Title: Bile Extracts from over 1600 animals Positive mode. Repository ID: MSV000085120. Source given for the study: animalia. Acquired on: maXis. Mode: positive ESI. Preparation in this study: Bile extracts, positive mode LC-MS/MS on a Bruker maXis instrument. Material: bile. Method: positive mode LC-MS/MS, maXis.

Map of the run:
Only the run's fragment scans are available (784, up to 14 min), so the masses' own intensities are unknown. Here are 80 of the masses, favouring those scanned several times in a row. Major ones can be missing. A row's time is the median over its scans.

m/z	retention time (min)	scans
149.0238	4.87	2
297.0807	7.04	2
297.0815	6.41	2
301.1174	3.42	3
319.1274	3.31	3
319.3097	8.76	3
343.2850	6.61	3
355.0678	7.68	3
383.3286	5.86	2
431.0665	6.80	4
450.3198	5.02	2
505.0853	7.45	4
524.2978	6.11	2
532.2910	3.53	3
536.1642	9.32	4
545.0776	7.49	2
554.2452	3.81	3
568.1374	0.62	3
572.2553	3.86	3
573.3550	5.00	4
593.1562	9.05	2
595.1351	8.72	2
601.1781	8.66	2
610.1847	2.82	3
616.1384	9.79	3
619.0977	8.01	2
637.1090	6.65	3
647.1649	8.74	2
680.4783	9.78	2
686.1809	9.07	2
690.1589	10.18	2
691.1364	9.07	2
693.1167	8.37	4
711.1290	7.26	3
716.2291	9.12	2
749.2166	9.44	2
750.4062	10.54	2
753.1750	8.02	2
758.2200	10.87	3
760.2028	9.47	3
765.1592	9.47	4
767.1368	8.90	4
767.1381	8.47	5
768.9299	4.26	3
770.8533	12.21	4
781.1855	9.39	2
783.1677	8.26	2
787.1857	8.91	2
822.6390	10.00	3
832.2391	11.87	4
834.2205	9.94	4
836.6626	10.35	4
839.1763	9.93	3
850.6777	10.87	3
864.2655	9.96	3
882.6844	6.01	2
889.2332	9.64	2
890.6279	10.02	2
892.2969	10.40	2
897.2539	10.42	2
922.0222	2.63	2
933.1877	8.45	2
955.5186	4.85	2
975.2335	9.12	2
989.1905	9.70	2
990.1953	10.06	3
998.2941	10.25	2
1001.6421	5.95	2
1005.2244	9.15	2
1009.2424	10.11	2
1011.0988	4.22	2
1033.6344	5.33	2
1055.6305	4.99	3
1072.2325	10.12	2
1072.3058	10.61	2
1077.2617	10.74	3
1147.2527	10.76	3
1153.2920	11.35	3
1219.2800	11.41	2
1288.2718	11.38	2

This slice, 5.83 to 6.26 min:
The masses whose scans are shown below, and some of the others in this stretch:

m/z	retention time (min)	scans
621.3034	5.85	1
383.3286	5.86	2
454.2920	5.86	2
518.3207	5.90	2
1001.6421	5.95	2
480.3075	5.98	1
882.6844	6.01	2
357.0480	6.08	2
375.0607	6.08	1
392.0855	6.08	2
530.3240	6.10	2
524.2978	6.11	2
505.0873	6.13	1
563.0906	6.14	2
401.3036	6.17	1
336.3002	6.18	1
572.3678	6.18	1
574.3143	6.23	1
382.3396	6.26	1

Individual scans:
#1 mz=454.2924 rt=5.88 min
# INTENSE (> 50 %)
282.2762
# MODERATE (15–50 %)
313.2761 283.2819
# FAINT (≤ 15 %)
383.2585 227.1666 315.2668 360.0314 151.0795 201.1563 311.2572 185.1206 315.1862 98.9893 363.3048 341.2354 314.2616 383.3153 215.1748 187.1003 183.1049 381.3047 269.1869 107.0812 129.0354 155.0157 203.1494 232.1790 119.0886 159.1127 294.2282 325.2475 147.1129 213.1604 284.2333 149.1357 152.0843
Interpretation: Likely formula C21H44NO7P ([M+H]+, ion C21H45NO7P+). (p = 0.89). Class: Glycerophospholipids. This scan alone may not settle the call.
Annotated peaks: 313.2761 = C19H37O3+; 282.2762 = C18H36NO+

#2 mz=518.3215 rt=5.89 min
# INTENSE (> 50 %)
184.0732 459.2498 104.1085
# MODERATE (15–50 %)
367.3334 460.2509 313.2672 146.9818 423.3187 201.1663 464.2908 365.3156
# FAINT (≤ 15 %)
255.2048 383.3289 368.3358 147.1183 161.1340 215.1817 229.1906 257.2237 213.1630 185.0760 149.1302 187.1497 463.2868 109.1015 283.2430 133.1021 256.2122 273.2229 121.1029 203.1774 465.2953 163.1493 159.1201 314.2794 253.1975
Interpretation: Best ion formula, uncertain: C24H50NNaO7P+. (p = 0.79). Class: Glycerophospholipids.
Annotated peaks: 459.2498 = C21H41NaO7P+ (C3H9N lost); 365.3156 = C20H46O3P+; 283.2430 = C21H31+; 273.2229 = C19H29O+; 163.1493 = C12H19+; 146.9818 = C2H5NaO4P+; 133.1021 = C10H13+; 109.1015 = C8H13+

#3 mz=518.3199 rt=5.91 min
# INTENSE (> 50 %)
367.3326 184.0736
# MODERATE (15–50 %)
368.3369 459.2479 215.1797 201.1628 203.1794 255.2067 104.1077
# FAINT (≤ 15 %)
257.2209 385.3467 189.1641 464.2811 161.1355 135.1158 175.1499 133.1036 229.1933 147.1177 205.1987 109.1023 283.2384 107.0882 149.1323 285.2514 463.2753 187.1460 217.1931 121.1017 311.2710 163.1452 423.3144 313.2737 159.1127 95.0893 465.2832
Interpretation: Likely the lipid LPC 16:0 (C24H50NO7P, [M+Na]+). This scan alone may not settle the call. (p = 0.87).
Annotated peaks: 463.2753 = C21H45NaO7P+ (C3H5N lost); 459.2479 = C21H41NaO7P+ (C3H9N lost); 313.2737 = C19H37O3+; 215.1797 = C16H23+; 203.1794 = C15H23+; 189.1641 = C14H21+; 149.1323 = C11H17+; 147.1177 = C11H15+; 135.1158 = C10H15+; 121.1017 = C9H13+; 109.1023 = C8H13+; 104.1077 = C5H14NO+

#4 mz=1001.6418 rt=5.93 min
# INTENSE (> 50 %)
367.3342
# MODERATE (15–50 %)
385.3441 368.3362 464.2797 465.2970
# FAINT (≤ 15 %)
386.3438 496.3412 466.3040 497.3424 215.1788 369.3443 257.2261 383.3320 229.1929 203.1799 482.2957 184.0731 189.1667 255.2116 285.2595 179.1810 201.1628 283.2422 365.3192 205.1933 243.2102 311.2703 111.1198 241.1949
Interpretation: Best ion formula, uncertain: C54H97O12S2+. (p = 0.69).
Annotated peaks: 465.2970 = C30H41O4+; 385.3441 = C27H45O+; 367.3342 = C27H43+; 257.2261 = C19H29+; 215.1788 = C16H23+

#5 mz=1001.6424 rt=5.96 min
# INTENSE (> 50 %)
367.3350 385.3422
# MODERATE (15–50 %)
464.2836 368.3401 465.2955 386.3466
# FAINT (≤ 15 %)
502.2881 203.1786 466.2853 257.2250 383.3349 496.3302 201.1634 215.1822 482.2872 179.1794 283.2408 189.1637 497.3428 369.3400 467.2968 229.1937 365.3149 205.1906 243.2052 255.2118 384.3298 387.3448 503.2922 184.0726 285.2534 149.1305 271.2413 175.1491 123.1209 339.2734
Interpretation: Best ion formula, uncertain: C54H97O12S2+. (p = 0.69).
Annotated peaks: 465.2955 = C30H41O4+; 385.3422 = C27H45O+; 383.3349 = C24H47OS+; 367.3350 = C27H43+; 257.2250 = C19H29+; 215.1822 = C13H27S+; 203.1786 = C15H23+; 201.1634 = C15H21+; 179.1794 = C13H23+

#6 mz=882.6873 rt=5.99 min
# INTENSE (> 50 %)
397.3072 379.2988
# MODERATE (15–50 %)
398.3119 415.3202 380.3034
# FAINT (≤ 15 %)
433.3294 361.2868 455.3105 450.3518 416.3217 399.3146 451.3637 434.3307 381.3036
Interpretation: Best ion formula, uncertain: C54H92NO8+. This ion alone may not settle the call. (p = 0.86).
Annotated peaks: 455.3105 = C29H43O4+; 433.3294 = C27H45O4+; 415.3202 = C27H43O3+; 397.3072 = C27H41O2+; 379.2988 = C27H39O+; 361.2868 = C27H37+

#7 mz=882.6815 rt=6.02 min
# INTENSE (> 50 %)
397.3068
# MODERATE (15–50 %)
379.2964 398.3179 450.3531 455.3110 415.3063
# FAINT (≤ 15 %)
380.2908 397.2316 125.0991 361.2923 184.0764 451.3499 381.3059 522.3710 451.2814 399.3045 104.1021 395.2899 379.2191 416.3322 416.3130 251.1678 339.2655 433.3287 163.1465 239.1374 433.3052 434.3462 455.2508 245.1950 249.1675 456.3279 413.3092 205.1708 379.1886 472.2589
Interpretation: Best ion formula, uncertain: C54H92NO8+. This ion alone may not settle the call. (p = 0.72).
Annotated peaks: 455.3110 = C29H43O4+; 451.2814 = C29H39O4+; 434.3462 = C23H48NO6+; 433.3287 = C27H45O4+; 433.3052 = C30H41O2+; 416.3322 = C30H42N+; 416.3130 = C26H42NO3+; 415.3063 = C23H43O6+; 399.3045 = C30H39+; 397.3068 = C27H41O2+; 395.2899 = C27H39O2+; 379.2964 = C27H39O+; 379.1886 = C24H27O4+; 361.2923 = C20H41O5+; 339.2655 = C24H35O+; 249.1675 = C12H25O5+; 184.0764 = C12H10NO+; 163.1465 = C12H19+

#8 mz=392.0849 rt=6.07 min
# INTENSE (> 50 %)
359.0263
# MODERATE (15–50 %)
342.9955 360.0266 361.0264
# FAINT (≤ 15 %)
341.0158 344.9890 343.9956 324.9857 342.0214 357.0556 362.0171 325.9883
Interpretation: Likely siloxane background ion. (p = 0.95)

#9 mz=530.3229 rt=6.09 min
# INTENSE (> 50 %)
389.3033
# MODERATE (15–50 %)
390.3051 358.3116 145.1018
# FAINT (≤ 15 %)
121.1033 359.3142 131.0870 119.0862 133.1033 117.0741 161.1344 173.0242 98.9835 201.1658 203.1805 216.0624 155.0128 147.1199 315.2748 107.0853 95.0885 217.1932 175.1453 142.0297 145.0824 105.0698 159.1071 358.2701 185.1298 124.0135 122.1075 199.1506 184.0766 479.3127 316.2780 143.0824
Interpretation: LPE 22:4, C27H48NO7P, [M+H]+; lysophosphatidylethanolamine by its class-specific fragments. Double-bond position and branching are not determined.
Annotated peaks: 389.3033 = C25H41O3+; 358.3116 = C24H40NO+; 217.1932 = C16H25+; 216.0624 = C5H15NO6P+; 203.1805 = C15H23+; 184.0766 = C12H10NO+; 145.1018 = C11H13+; 119.0862 = C9H11+; 107.0853 = C8H11+; 105.0698 = C8H9+; 98.9835 = H4O4P+

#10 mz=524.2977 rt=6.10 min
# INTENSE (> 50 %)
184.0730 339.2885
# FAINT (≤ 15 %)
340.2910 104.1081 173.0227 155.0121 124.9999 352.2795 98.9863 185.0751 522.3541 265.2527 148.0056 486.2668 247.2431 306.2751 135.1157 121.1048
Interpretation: [M+H]+ of LPS 18:1, C24H46NO9P. (p = 0.98).
Annotated peaks: 339.2885 = C21H39O3+; 265.2527 = C18H33O+; 184.0730 = C5H15NO4P+; 124.9999 = C2H6O4P+; 104.1081 = C5H14NO+

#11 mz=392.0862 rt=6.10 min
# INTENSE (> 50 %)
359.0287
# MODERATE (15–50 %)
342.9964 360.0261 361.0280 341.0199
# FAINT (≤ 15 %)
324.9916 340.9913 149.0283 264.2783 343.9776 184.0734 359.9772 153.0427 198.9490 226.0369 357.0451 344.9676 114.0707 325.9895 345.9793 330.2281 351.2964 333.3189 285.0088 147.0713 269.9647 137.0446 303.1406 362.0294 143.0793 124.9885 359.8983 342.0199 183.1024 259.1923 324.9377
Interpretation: Likely siloxane background ion. (p = 0.95)

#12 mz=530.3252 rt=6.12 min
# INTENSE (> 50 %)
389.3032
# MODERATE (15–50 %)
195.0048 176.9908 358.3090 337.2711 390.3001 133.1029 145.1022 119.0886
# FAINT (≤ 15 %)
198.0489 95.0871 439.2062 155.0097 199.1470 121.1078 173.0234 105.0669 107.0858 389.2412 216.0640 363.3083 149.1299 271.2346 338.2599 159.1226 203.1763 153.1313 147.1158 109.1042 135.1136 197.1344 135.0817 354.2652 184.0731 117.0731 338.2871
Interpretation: Best ion formula, uncertain: C27H49NO7P+. (p = 0.89). Class: Glycerophospholipids.
Annotated peaks: 390.3001 = C24H40NO3+; 389.3032 = C25H41O3+; 358.3090 = C24H40NO+; 354.2652 = C20H36NO4+; 337.2711 = C21H37O3+; 199.1470 = C15H19+; 195.0048 = C5H8O6P+; 184.0731 = C5H15NO4P+; 155.0097 = C3H8O5P+; 147.1158 = C11H15+; 145.1022 = C11H13+; 135.0817 = C9H11O+; 107.0858 = C8H11+

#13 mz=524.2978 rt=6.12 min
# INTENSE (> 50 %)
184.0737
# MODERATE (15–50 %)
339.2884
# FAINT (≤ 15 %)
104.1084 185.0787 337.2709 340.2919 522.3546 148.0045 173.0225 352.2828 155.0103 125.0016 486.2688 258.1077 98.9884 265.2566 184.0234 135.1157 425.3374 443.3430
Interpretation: Tentatively the lipid LPS 18:1 (C24H46NO9P, [M+H]+). (p = 0.53).
Annotated peaks: 352.2828 = C21H38NO3+; 339.2884 = C21H39O3+; 337.2709 = C21H37O3+; 155.0103 = C3H8O5P+

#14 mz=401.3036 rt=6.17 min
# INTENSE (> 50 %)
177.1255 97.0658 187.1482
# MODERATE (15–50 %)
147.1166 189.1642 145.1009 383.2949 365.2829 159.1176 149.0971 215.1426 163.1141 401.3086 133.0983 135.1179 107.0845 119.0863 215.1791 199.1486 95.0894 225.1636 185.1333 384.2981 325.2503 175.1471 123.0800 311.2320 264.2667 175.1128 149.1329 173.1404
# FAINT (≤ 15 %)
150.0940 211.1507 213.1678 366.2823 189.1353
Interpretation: Composition C26H41O3+; not identified further. (p = 0.99). Class: Steroids and steroid derivatives.
Annotated peaks: 401.3086 = precursor; 383.2949 = C26H39O2+ (H2O lost); 365.2829 = C26H37O+ (2 H2O lost); 325.2503 = C23H33O+ (C3H8O2 lost); 225.1636 = C17H21+; 215.1791 = C16H23+; 215.1426 = C15H19O+; 199.1486 = C15H19+; 189.1642 = C14H21+; 187.1482 = C14H19+; 185.1333 = C14H17+; 177.1255 = C12H17O+; 175.1471 = C13H19+; 175.1128 = C12H15O+; 159.1176 = C12H15+; 149.1329 = C11H17+; 149.0971 = C10H13O+; 147.1166 = C11H15+; 145.1009 = C11H13+; 135.1179 = C10H15+; 123.0800 = C8H11O+; 119.0863 = C9H11+; 107.0845 = C8H11+; 97.0658 = C6H9O+

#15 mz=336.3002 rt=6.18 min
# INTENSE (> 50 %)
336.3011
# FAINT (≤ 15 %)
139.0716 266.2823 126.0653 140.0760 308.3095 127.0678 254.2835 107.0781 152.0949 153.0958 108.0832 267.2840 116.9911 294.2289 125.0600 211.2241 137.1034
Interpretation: Best ion formula, uncertain: C20H38N3O+. This scan alone may not settle the call.

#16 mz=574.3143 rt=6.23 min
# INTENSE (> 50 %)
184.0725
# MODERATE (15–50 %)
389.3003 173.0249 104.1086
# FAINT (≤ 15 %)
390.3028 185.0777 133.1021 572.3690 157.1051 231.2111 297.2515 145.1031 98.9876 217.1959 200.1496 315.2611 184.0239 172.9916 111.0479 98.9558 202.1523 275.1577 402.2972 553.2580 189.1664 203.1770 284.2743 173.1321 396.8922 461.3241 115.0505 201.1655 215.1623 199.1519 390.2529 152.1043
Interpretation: Best ion formula, uncertain: C28H49NO9P+. This scan alone may not settle the call. (p = 0.78).
Possible structures for C28H50NO10P [M+H-H2O]+ (probability): 11% 2-(prostaglandin E2)-glycero-3-phosphocholine, CCCCCC(O)C=CC1C(O)CC(=O)C1CC=CCCCC(=O)OC(CO)COP(=O)([O-])OCC[N+](C)(C)C; 8% 2-(prostaglandin H2)-glycero-3-phosphocholine, CCCCCC(O)C=CC1C2CC(OO2)C1CC=CCCCC(=O)OC(CO)COP(=O)([O-])OCC[N+](C)(C)C; 81% something else
Annotated peaks: 231.2111 = C17H27+; 217.1959 = C16H25+; 215.1623 = C12H23O3+; 184.0725 = C5H15NO4P+; 184.0239 = C7H6NO5+; 173.1321 = C13H17+; 133.1021 = C10H13+

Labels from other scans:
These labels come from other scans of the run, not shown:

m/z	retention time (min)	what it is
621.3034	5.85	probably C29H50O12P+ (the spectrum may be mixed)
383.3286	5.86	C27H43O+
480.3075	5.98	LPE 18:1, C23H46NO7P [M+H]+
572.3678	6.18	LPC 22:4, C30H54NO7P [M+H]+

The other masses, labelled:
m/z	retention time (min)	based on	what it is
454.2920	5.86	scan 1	probably C21H44NO7P [M+H]+
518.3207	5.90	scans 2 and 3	likely LPC 16:0, C24H50NO7P [M+Na]+
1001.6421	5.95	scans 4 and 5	tentatively C54H97O12S2+
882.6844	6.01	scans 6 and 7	tentatively C54H92NO8+
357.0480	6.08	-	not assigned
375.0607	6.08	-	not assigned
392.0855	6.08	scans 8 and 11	probably a siloxane background ion
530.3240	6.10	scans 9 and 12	LPE 22:4, C27H48NO7P [M+H]+
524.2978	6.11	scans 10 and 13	LPS 18:1, C24H46NO9P [M+H]+
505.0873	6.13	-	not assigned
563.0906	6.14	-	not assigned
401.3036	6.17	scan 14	C26H41O3+
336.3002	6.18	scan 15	tentatively C20H38N3O+
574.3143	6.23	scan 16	tentatively C28H49NO9P+
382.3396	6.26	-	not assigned